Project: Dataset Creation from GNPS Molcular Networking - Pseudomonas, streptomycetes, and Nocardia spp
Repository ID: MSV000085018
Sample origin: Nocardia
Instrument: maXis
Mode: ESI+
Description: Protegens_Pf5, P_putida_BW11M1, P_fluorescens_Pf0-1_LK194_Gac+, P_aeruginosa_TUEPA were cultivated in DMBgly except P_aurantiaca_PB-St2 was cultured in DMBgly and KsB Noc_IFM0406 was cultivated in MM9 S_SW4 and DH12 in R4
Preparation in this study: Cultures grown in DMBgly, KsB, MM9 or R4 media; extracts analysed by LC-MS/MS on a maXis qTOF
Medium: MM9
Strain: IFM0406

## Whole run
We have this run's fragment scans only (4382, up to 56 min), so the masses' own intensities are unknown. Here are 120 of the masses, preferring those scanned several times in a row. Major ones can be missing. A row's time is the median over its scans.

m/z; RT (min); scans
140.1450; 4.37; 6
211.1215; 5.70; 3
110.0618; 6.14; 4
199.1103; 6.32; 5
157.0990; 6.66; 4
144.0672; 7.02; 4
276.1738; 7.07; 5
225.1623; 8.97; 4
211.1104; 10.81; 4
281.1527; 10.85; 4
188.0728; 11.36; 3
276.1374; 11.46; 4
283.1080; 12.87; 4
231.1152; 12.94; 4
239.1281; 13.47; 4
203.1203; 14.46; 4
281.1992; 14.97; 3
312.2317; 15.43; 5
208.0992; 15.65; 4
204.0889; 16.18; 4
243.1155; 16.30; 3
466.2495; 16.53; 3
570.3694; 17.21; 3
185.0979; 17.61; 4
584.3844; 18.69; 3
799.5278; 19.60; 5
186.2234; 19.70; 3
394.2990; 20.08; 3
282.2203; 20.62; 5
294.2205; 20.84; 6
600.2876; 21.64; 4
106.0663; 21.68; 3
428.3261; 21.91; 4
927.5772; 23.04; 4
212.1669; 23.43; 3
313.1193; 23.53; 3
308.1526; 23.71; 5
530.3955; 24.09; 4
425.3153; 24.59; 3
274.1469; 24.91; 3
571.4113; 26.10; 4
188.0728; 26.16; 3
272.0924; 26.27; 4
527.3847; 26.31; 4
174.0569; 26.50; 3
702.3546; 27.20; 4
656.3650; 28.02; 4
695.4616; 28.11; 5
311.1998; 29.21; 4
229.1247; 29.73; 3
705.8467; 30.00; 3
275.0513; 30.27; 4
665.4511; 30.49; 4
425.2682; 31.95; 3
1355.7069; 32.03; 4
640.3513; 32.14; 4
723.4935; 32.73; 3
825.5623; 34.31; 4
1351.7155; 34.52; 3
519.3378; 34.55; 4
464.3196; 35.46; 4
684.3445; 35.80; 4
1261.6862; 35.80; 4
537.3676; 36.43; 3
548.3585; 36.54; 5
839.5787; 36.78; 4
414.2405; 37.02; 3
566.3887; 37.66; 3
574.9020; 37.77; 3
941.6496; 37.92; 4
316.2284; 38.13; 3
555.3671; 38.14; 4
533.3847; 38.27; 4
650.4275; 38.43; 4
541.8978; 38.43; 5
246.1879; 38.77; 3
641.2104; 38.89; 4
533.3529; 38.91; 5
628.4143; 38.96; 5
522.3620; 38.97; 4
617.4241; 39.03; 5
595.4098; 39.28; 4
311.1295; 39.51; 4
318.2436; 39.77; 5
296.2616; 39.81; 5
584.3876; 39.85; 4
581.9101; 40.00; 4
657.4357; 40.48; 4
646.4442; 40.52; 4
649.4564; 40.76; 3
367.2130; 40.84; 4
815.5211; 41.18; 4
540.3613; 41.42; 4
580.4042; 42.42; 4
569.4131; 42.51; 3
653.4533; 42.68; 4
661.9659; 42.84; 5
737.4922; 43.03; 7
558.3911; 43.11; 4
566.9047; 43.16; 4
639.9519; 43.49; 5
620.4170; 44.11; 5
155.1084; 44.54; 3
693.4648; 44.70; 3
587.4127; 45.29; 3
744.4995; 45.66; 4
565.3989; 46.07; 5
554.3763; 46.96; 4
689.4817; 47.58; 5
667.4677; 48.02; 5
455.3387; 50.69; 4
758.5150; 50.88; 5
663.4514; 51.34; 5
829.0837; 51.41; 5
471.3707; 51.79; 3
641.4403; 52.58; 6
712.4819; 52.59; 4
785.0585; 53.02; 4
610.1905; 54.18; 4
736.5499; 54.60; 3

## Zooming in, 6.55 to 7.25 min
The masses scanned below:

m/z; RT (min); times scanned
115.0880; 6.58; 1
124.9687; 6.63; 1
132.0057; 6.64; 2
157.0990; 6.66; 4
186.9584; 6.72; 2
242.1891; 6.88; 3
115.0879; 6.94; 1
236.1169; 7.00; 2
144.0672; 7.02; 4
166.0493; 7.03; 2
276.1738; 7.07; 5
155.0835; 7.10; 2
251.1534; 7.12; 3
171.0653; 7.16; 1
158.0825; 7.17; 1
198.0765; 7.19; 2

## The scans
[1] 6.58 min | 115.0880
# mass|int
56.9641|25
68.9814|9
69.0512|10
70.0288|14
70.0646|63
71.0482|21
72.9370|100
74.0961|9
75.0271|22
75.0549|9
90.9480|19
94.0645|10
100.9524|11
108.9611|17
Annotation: Ion C5H11N2O+, likely [M+H]+ of C5H10N2O; structure open. Much of the strong signal is not assigned to this ion.

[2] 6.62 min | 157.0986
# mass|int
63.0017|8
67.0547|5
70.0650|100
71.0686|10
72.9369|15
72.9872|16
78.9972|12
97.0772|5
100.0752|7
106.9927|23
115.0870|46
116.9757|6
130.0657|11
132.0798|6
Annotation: Ion C7H13N2O2+, likely [M+H]+ of C7H12N2O2; structure open.
Peak assignments:
67.0547: C5H7+ (loss of C2H6N2O2)
70.0650: C4H8N+ (loss of C3H5NO2)
97.0772: C5H9N2+ (loss of C2H4O2)
100.0752: C5H10NO+ (loss of C2H3NO)
115.0870: C5H11N2O+ (loss of C2H2O)

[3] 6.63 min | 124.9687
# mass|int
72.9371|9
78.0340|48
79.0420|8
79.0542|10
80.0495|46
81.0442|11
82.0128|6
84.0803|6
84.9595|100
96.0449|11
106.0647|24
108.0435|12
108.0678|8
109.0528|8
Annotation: Formula: undetermined. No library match.

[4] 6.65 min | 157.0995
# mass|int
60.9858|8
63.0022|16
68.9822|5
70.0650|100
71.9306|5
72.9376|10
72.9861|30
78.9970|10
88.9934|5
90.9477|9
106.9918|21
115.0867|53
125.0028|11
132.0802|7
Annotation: Ion C7H13N2O2+, likely [M+H]+ of C7H12N2O2; structure open.
Peak assignments:
70.0650: C4H8N+ (loss of C3H5NO2)
115.0867: C5H11N2O+ (loss of C2H2O)

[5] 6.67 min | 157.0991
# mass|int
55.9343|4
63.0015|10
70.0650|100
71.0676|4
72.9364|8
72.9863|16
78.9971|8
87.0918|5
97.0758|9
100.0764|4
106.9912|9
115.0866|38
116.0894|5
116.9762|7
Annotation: Ion C7H13N2O2+, likely [M+H]+ of C7H12N2O2; structure open.
Peak assignments:
70.0650: C4H8N+ (loss of C3H5NO2)
87.0918: C4H11N2+ (loss of C3H2O2)
97.0758: C5H9N2+ (loss of C2H4O2)
100.0764: C5H10NO+ (loss of C2H3NO)
115.0866: C5H11N2O+ (loss of C2H2O)

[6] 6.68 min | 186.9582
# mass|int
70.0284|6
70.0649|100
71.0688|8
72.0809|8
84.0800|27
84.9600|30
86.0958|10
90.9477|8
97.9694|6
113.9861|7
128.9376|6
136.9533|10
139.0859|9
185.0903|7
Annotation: Formula: undetermined. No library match.

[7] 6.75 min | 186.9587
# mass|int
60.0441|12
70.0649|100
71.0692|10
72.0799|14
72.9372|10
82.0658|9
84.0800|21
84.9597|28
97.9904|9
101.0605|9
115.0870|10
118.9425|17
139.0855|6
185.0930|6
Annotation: Formula: undetermined. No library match.

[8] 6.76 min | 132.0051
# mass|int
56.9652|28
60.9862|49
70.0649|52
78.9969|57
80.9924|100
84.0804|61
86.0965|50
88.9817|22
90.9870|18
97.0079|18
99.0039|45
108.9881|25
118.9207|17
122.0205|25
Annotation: Likely metal adduct ion.

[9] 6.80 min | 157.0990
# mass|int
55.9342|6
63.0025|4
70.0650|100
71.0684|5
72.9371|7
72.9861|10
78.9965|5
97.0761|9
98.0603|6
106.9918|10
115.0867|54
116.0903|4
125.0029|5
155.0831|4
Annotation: Ion C7H13N2O2+, likely [M+H]+ of C7H12N2O2; structure open.
Peak assignments:
70.0650: C4H8N+ (loss of C3H5NO2)
97.0761: C5H9N2+ (loss of C2H4O2)
98.0603: C5H8NO+ (loss of C2H5NO)
115.0867: C5H11N2O+ (loss of C2H2O)

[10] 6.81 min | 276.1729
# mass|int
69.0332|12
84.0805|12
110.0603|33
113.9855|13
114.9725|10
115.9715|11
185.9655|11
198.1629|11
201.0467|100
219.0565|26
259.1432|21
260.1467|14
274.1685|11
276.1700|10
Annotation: Neutral losses: NH3 to 259.1432. Low-mass fragments fit 84.0805 C5H10N+. Formula: undetermined. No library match.

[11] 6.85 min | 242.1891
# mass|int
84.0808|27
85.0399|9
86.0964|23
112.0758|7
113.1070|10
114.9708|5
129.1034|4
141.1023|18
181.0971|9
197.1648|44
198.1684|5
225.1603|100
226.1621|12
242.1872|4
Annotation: Ion C12H24N3O2+, likely [M+H]+ of C12H23N3O2; structure open.
Ranked candidates for C12H23N3O2 [M+H]+:
3-(4-aminobutyl)-6-(2-methylpropyl)piperazine-2,5-dione, CC(C)CC1NC(=O)C(CCCCN)NC1=O: 0.23
3-(4-aminobutyl)-6-[(2S)-butan-2-yl]piperazine-2,5-dione, CCC(C)C1NC(=O)C(CCCCN)NC1=O (in silico): 0.10
other: 0.67
Peak assignments:
84.0808: C5H10N+
85.0399: C3H5N2O+
86.0964: C5H12N+
112.0758: C6H10NO+
113.1070: C6H13N2+
129.1034: C6H13N2O+
141.1023: C7H13N2O+
197.1648: C11H21N2O+ (loss of CH3NO)
225.1603: C12H21N2O2+ (loss of NH3)
242.1872: C12H24N3O2+ (precursor)

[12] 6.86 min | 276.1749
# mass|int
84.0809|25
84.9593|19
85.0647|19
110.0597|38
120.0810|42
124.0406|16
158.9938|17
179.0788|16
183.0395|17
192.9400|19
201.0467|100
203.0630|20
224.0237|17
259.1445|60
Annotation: Neutral losses: NH3 to 259.1445. Low-mass fragments fit 120.0810 C8H10N+, 84.0809 C5H10N+. Possible markers: 120.0810 (phenylalanine immonium), 84.0809 (lysine or pipecolate immonium). Formula: undetermined. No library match.

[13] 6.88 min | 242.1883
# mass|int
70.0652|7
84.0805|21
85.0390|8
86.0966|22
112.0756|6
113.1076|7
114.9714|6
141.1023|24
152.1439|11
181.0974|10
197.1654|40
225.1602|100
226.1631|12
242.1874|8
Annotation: Ion C12H24N3O2+, likely [M+H]+ of C12H23N3O2; structure open.
Ranked candidates for C12H23N3O2 [M+H]+:
3-(4-aminobutyl)-6-(2-methylpropyl)piperazine-2,5-dione, CC(C)CC1NC(=O)C(CCCCN)NC1=O: 0.23
3-(4-aminobutyl)-6-[(2S)-butan-2-yl]piperazine-2,5-dione, CCC(C)C1NC(=O)C(CCCCN)NC1=O (in silico): 0.10
other: 0.67
Peak assignments:
70.0652: C4H8N+
84.0805: C5H10N+
85.0390: C3H5N2O+
86.0966: C5H12N+
112.0756: C6H10NO+
113.1076: C6H13N2+
141.1023: C7H13N2O+
152.1439: C10H18N+ (loss of C2H6N2O2)
197.1654: C11H21N2O+ (loss of CH3NO)
225.1602: C12H21N2O2+ (loss of NH3)
242.1874: C12H24N3O2+ (precursor)

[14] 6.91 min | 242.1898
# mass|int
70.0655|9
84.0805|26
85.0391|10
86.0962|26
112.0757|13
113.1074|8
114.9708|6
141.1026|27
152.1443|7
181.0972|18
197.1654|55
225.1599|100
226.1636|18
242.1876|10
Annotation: Ion C12H24N3O2+, likely [M+H]+ of C12H23N3O2; structure open.
Ranked candidates for C12H23N3O2 [M+H]+:
3-(4-aminobutyl)-6-(2-methylpropyl)piperazine-2,5-dione, CC(C)CC1NC(=O)C(CCCCN)NC1=O: 0.23
3-(4-aminobutyl)-6-[(2S)-butan-2-yl]piperazine-2,5-dione, CCC(C)C1NC(=O)C(CCCCN)NC1=O (in silico): 0.10
other: 0.67
Peak assignments:
70.0655: C4H8N+
84.0805: C5H10N+
85.0391: C3H5N2O+
86.0962: C5H12N+
112.0757: C6H10NO+
113.1074: C6H13N2+
141.1026: C7H13N2O+
152.1443: C10H18N+ (loss of C2H6N2O2)
197.1654: C11H21N2O+ (loss of CH3NO)
225.1599: C12H21N2O2+ (loss of NH3)
242.1876: C12H24N3O2+ (precursor)

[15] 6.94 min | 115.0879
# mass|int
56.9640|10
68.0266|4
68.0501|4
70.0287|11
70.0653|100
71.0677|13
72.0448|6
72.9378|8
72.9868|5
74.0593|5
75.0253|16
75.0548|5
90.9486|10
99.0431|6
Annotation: The ion is C5H11N2O+.
Ranked candidates:
Ornithine, NCCCC(N)C(=O)O as [M+H-H2O]+: 0.25
prolinamide, NC(=O)C1CCCN1 as [M+H]+: 0.14
other: 0.61
Peak assignments:
68.0501: C4H6N+ (loss of CH5NO)
70.0287: C3H4NO+ (loss of C2H7N)
70.0653: C4H8N+ (loss of CH3NO)
72.0448: C3H6NO+ (loss of C2H5N)
74.0593: C3H8NO+ (loss of C2H3N)
75.0548: C2H7N2O+ (loss of C3H4)

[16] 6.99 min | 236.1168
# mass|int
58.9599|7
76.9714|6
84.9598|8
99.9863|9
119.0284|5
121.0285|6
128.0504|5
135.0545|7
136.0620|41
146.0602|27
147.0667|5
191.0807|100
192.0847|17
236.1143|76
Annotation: Ion C10H14N5O2+, likely [M+H]+ of C10H13N5O2; structure open.

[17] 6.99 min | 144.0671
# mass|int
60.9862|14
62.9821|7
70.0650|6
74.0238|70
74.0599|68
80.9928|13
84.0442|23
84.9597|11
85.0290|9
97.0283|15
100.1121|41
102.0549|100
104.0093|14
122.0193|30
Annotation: [M+H]+ of C6H9NO3; a weak lead is Acetyl-homoserine lactone, CC(=O)NC1CCOC1=O or something close to it.
Ranked candidates for C6H9NO3 [M+H]+:
Acetyl-homoserine lactone, CC(=O)NC1CCOC1=O: 0.41
other: 0.59
Peak assignments:
70.0650: C4H8N+ (loss of C2H2O3)
74.0238: C2H4NO2+ (loss of C4H6O)
74.0599: C3H8NO+ (loss of C3H2O2)
84.0442: C4H6NO+ (loss of C2H4O2)
85.0290: C4H5O2+ (loss of C2H5NO)
97.0283: C5H5O2+ (loss of CH5NO)
102.0549: C4H8NO2+ (loss of C2H2O)

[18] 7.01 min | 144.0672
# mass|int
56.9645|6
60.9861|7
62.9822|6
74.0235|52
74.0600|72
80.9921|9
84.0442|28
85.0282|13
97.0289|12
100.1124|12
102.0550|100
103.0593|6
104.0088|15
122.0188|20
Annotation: [M+H]+ of C6H9NO3; a weak lead is Acetyl-homoserine lactone, CC(=O)NC1CCOC1=O or something close to it.
Ranked candidates for C6H9NO3 [M+H]+:
Acetyl-homoserine lactone, CC(=O)NC1CCOC1=O: 0.41
other: 0.59
Peak assignments:
74.0235: C2H4NO2+ (loss of C4H6O)
74.0600: C3H8NO+ (loss of C3H2O2)
84.0442: C4H6NO+ (loss of C2H4O2)
85.0282: C4H5O2+ (loss of C2H5NO)
97.0289: C5H5O2+ (loss of CH5NO)
102.0550: C4H8NO2+ (loss of C2H2O)

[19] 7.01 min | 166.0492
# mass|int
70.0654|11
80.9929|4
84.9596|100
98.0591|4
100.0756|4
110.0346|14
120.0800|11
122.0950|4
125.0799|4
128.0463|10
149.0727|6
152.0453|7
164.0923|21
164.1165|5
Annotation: Comes out with scan 17, and together they fit one molecule, C6H9NO3, as [M+H]+ there and [M+Na]+ here. The ion is then C6H9NNaO3+.

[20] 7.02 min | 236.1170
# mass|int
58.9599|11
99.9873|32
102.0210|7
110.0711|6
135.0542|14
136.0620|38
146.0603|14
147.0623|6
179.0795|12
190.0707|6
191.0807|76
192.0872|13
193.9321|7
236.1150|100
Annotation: Ion formula probably C10H14N5O2+. This scan alone may not settle the call.

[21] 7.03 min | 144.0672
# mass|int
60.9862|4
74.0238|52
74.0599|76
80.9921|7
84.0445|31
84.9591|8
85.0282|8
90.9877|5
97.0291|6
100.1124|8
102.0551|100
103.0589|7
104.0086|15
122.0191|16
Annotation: [M+H]+ of C6H9NO3; a weak lead is Acetyl-homoserine lactone, CC(=O)NC1CCOC1=O or something close to it.
Ranked candidates for C6H9NO3 [M+H]+:
Acetyl-homoserine lactone, CC(=O)NC1CCOC1=O: 0.42
other: 0.58
Peak assignments:
74.0238: C2H4NO2+ (loss of C4H6O)
74.0599: C3H8NO+ (loss of C3H2O2)
84.0445: C4H6NO+ (loss of C2H4O2)
85.0282: C4H5O2+ (loss of C2H5NO)
97.0291: C5H5O2+ (loss of CH5NO)
102.0551: C4H8NO2+ (loss of C2H2O)

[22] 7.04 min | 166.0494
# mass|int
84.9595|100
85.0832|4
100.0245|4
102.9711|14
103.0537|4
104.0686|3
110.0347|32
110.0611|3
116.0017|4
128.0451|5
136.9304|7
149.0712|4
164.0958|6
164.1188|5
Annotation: Elutes with scan 17, and together they fit one molecule, C6H9NO3, as [M+H]+ there and [M+Na]+ here. That would make the ion C6H9NNaO3+.

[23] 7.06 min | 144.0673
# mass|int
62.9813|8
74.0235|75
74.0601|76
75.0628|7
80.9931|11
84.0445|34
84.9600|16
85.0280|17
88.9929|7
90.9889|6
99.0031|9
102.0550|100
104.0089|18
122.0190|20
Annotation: [M+H]+ of C6H9NO3; a weak lead is Acetyl-homoserine lactone, CC(=O)NC1CCOC1=O or something close to it.
Ranked candidates for C6H9NO3 [M+H]+:
Acetyl-homoserine lactone, CC(=O)NC1CCOC1=O: 0.41
other: 0.59
Peak assignments:
74.0235: C2H4NO2+ (loss of C4H6O)
74.0601: C3H8NO+ (loss of C3H2O2)
84.0445: C4H6NO+ (loss of C2H4O2)
85.0280: C4H5O2+ (loss of C2H5NO)
102.0550: C4H8NO2+ (loss of C2H2O)

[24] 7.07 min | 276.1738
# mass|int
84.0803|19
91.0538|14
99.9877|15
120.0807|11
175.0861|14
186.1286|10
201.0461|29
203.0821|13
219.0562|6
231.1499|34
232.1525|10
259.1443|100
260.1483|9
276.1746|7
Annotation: The ion is C15H22N3O2+. Class: Carboxylic acids and derivatives.
Ranked candidates for C15H21N3O2 [M+H]+:
3-(4-aminobutyl)-6-benzylpiperazine-2,5-dione, NCCCCC1NC(=O)C(Cc2ccccc2)NC1=O: 0.22
other: 0.78
Peak assignments:
84.0803: C5H10N+
91.0538: C7H7+
120.0807: C8H10N+
175.0861: C10H11N2O+
186.1286: C13H16N+ (loss of C2H6N2O2)
203.0821: C11H11N2O2+ (loss of C4H11N)
231.1499: C14H19N2O+ (loss of CH3NO)
259.1443: C15H19N2O2+ (loss of NH3)

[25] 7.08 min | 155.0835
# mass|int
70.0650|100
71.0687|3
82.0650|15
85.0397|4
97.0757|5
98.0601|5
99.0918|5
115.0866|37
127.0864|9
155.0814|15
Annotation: Likely Cyclo-prolylglycine, O=C1NCC(=O)N2CCCC12 or a close isomer (C7H10N2O2, [M+H]+). Class: Carboxylic acids and derivatives.
Peak assignments:
70.0650: C4H8N+ (loss of C3H3NO2)
82.0650: C5H8N+ (loss of C2H3NO2)
97.0757: C5H9N2+ (loss of C2H2O2)
98.0601: C5H8NO+ (loss of C2H3NO)
99.0918: C5H11N2+ (loss of C2O2)
127.0864: C6H11N2O+ (loss of CO)
155.0814: C7H11N2O2+ (precursor)

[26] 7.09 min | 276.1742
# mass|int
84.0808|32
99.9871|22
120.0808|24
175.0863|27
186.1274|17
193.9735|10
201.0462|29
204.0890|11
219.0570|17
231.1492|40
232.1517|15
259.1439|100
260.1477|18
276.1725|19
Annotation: The ion is C15H22N3O2+. Class: Carboxylic acids and derivatives.
Ranked candidates for C15H21N3O2 [M+H]+:
3-(4-aminobutyl)-6-benzylpiperazine-2,5-dione, NCCCCC1NC(=O)C(Cc2ccccc2)NC1=O: 0.22
other: 0.78
Peak assignments:
84.0808: C5H10N+
120.0808: C8H10N+
175.0863: C10H11N2O+
186.1274: C13H16N+ (loss of C2H6N2O2)
204.0890: C11H12N2O2+•
231.1492: C14H19N2O+ (loss of CH3NO)
259.1439: C15H19N2O2+ (loss of NH3)
276.1725: C15H22N3O2+ (precursor)

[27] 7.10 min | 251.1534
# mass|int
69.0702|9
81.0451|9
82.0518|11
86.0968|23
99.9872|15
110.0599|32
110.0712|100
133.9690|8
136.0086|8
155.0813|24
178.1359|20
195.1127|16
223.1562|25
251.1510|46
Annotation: Ion C12H19N4O2+, likely [M+H]+ of C12H18N4O2; structure open.
Peak assignments:
69.0702: C5H9+
81.0451: C4H5N2+
86.0968: C5H12N+
110.0599: C6H8NO+
110.0712: C5H8N3+
155.0813: C7H11N2O2+ (loss of C5H8N2)
195.1127: C10H15N2O2+ (loss of C2H4N2)
223.1562: C11H19N4O+ (loss of CO)
251.1510: C12H19N4O2+ (precursor)

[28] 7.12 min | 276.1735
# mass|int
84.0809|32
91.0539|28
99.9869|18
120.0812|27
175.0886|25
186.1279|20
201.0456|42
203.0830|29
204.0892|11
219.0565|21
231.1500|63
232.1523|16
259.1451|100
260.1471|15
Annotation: Ion C15H22N3O2+, likely [M+H]+ of C15H21N3O2; structure open.
Peak assignments:
84.0809: C5H10N+
91.0539: C7H7+
120.0812: C8H10N+
186.1279: C13H16N+ (loss of C2H6N2O2)
203.0830: C11H11N2O2+ (loss of C4H11N)
231.1500: C14H19N2O+ (loss of CH3NO)
259.1451: C15H19N2O2+ (loss of NH3)

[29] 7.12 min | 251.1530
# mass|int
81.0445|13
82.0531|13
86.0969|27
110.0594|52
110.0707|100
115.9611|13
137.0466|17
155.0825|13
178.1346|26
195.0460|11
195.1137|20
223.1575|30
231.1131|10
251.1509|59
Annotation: Ion C12H19N4O2+, likely [M+H]+ of C12H18N4O2; structure open.
Ranked candidates:
Cyclo(histidyl-leucyl), CC(C)CC1NC(=O)C(Cc2cnc[nH]2)NC1=O as [M+H]+: 0.10
Histidinyl-Leucine, CC(C)CC(NC(=O)C(N)Cc1c[nH]cn1)C(=O)O as [M+H-H2O]+: 0.05
other: 0.85
Peak assignments:
81.0445: C4H5N2+
86.0969: C5H12N+
110.0594: C6H8NO+
110.0707: C5H8N3+
137.0466: C5H5N4O+
155.0825: C7H11N2O2+ (loss of C5H8N2)
178.1346: C10H16N3+ (loss of C2H3NO2)
195.1137: C10H15N2O2+ (loss of C2H4N2)
251.1509: C12H19N4O2+ (precursor)

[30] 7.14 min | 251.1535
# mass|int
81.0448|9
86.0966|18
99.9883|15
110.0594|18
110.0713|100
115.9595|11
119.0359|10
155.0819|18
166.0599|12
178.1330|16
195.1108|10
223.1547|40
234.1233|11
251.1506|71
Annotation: Ion C12H19N4O2+, likely [M+H]+ of C12H18N4O2; structure open. Class: Carboxylic acids and derivatives.
Ranked candidates:
Histidinyl-Leucine, CC(C)CC(NC(=O)C(N)Cc1c[nH]cn1)C(=O)O as [M+H-H2O]+: 0.09
Cyclo(histidyl-leucyl), CC(C)CC1NC(=O)C(Cc2cnc[nH]2)NC1=O as [M+H]+: 0.09
Histidinyl-Isoleucine, CCC(C)C(NC(=O)C(N)Cc1c[nH]cn1)C(=O)O as [M+H-H2O]+: 0.08
other: 0.74
Peak assignments:
81.0448: C4H5N2+
86.0966: C5H12N+
110.0594: C6H8NO+
110.0713: C5H8N3+
119.0359: C5H3N4+
155.0819: C7H11N2O2+ (loss of C5H8N2)
178.1330: C10H16N3+ (loss of C2H3NO2)
223.1547: C11H19N4O+ (loss of CO)
234.1233: C12H16N3O2+ (loss of NH3)
251.1506: C12H19N4O2+ (precursor)

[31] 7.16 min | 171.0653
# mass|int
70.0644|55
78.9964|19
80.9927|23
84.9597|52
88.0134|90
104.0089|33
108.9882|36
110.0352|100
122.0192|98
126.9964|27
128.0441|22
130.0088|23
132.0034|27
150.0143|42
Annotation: Formula: undetermined. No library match.

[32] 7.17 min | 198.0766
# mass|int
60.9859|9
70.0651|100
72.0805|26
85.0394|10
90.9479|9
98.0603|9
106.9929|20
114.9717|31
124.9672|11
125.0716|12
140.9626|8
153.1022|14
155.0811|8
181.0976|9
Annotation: Low-mass fragments fit 125.0716 C6H9N2O+, 72.0805 C4H10N+, 70.0651 C4H8N+. Possible markers: 70.0651 (proline immonium). Formula: undetermined. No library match.

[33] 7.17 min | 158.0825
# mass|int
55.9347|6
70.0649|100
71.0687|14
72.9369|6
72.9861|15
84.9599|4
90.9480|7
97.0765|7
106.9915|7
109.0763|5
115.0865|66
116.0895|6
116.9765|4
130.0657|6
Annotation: The ion is C7H12NO3+. Class: Carboxylic acids and derivatives.
Peak assignments:
70.0649: C4H8N+ (loss of C3H4O3)

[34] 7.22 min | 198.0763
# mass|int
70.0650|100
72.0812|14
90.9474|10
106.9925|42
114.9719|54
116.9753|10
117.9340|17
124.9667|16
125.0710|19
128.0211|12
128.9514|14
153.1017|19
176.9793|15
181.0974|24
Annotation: Low-mass fragments fit 72.0812 C4H10N+, 70.0650 C4H8N+. Possible markers: 70.0650 (proline immonium). Formula: undetermined. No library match.

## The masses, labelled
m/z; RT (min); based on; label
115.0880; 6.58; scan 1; probably C5H10N2O [M+H]+ (the spectrum may be mixed)
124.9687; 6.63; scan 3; unknown
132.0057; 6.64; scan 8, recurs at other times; probably a metal adduct ion (perhaps background, or a peak's tail)
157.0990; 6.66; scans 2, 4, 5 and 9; probably C7H12N2O2 [M+H]+
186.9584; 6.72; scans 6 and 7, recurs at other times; unknown (perhaps background, or a peak's tail)
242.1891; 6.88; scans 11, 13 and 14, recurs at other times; probably C12H23N3O2 [M+H]+ (perhaps background, or a peak's tail)
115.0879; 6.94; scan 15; C5H11N2O+
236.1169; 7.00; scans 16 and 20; probably C10H13N5O2 [M+H]+
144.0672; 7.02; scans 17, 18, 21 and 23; tentatively Acetyl-homoserine lactone or an isomer, C6H9NO3 [M+H]+
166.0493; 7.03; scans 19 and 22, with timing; probably [M+Na]+ of the molecule that gives 144.0672 (tentatively Acetyl-homoserine lactone or an isomer)
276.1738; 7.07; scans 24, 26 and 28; probably C15H21N3O2 [M+H]+
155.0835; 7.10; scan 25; likely Cyclo-prolylglycine or an isomer, C7H10N2O2 [M+H]+
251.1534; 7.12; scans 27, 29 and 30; probably C12H18N4O2 [M+H]+
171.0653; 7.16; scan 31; unknown
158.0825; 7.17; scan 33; C7H12NO3+
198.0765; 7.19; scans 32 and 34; unknown

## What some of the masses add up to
- At 7.02 min, 2 masses probably come from one molecule, tentatively Acetyl-homoserine lactone or an isomer (C6H9NO3): 144.0672 [M+H]+ and 166.0493 [M+Na]+.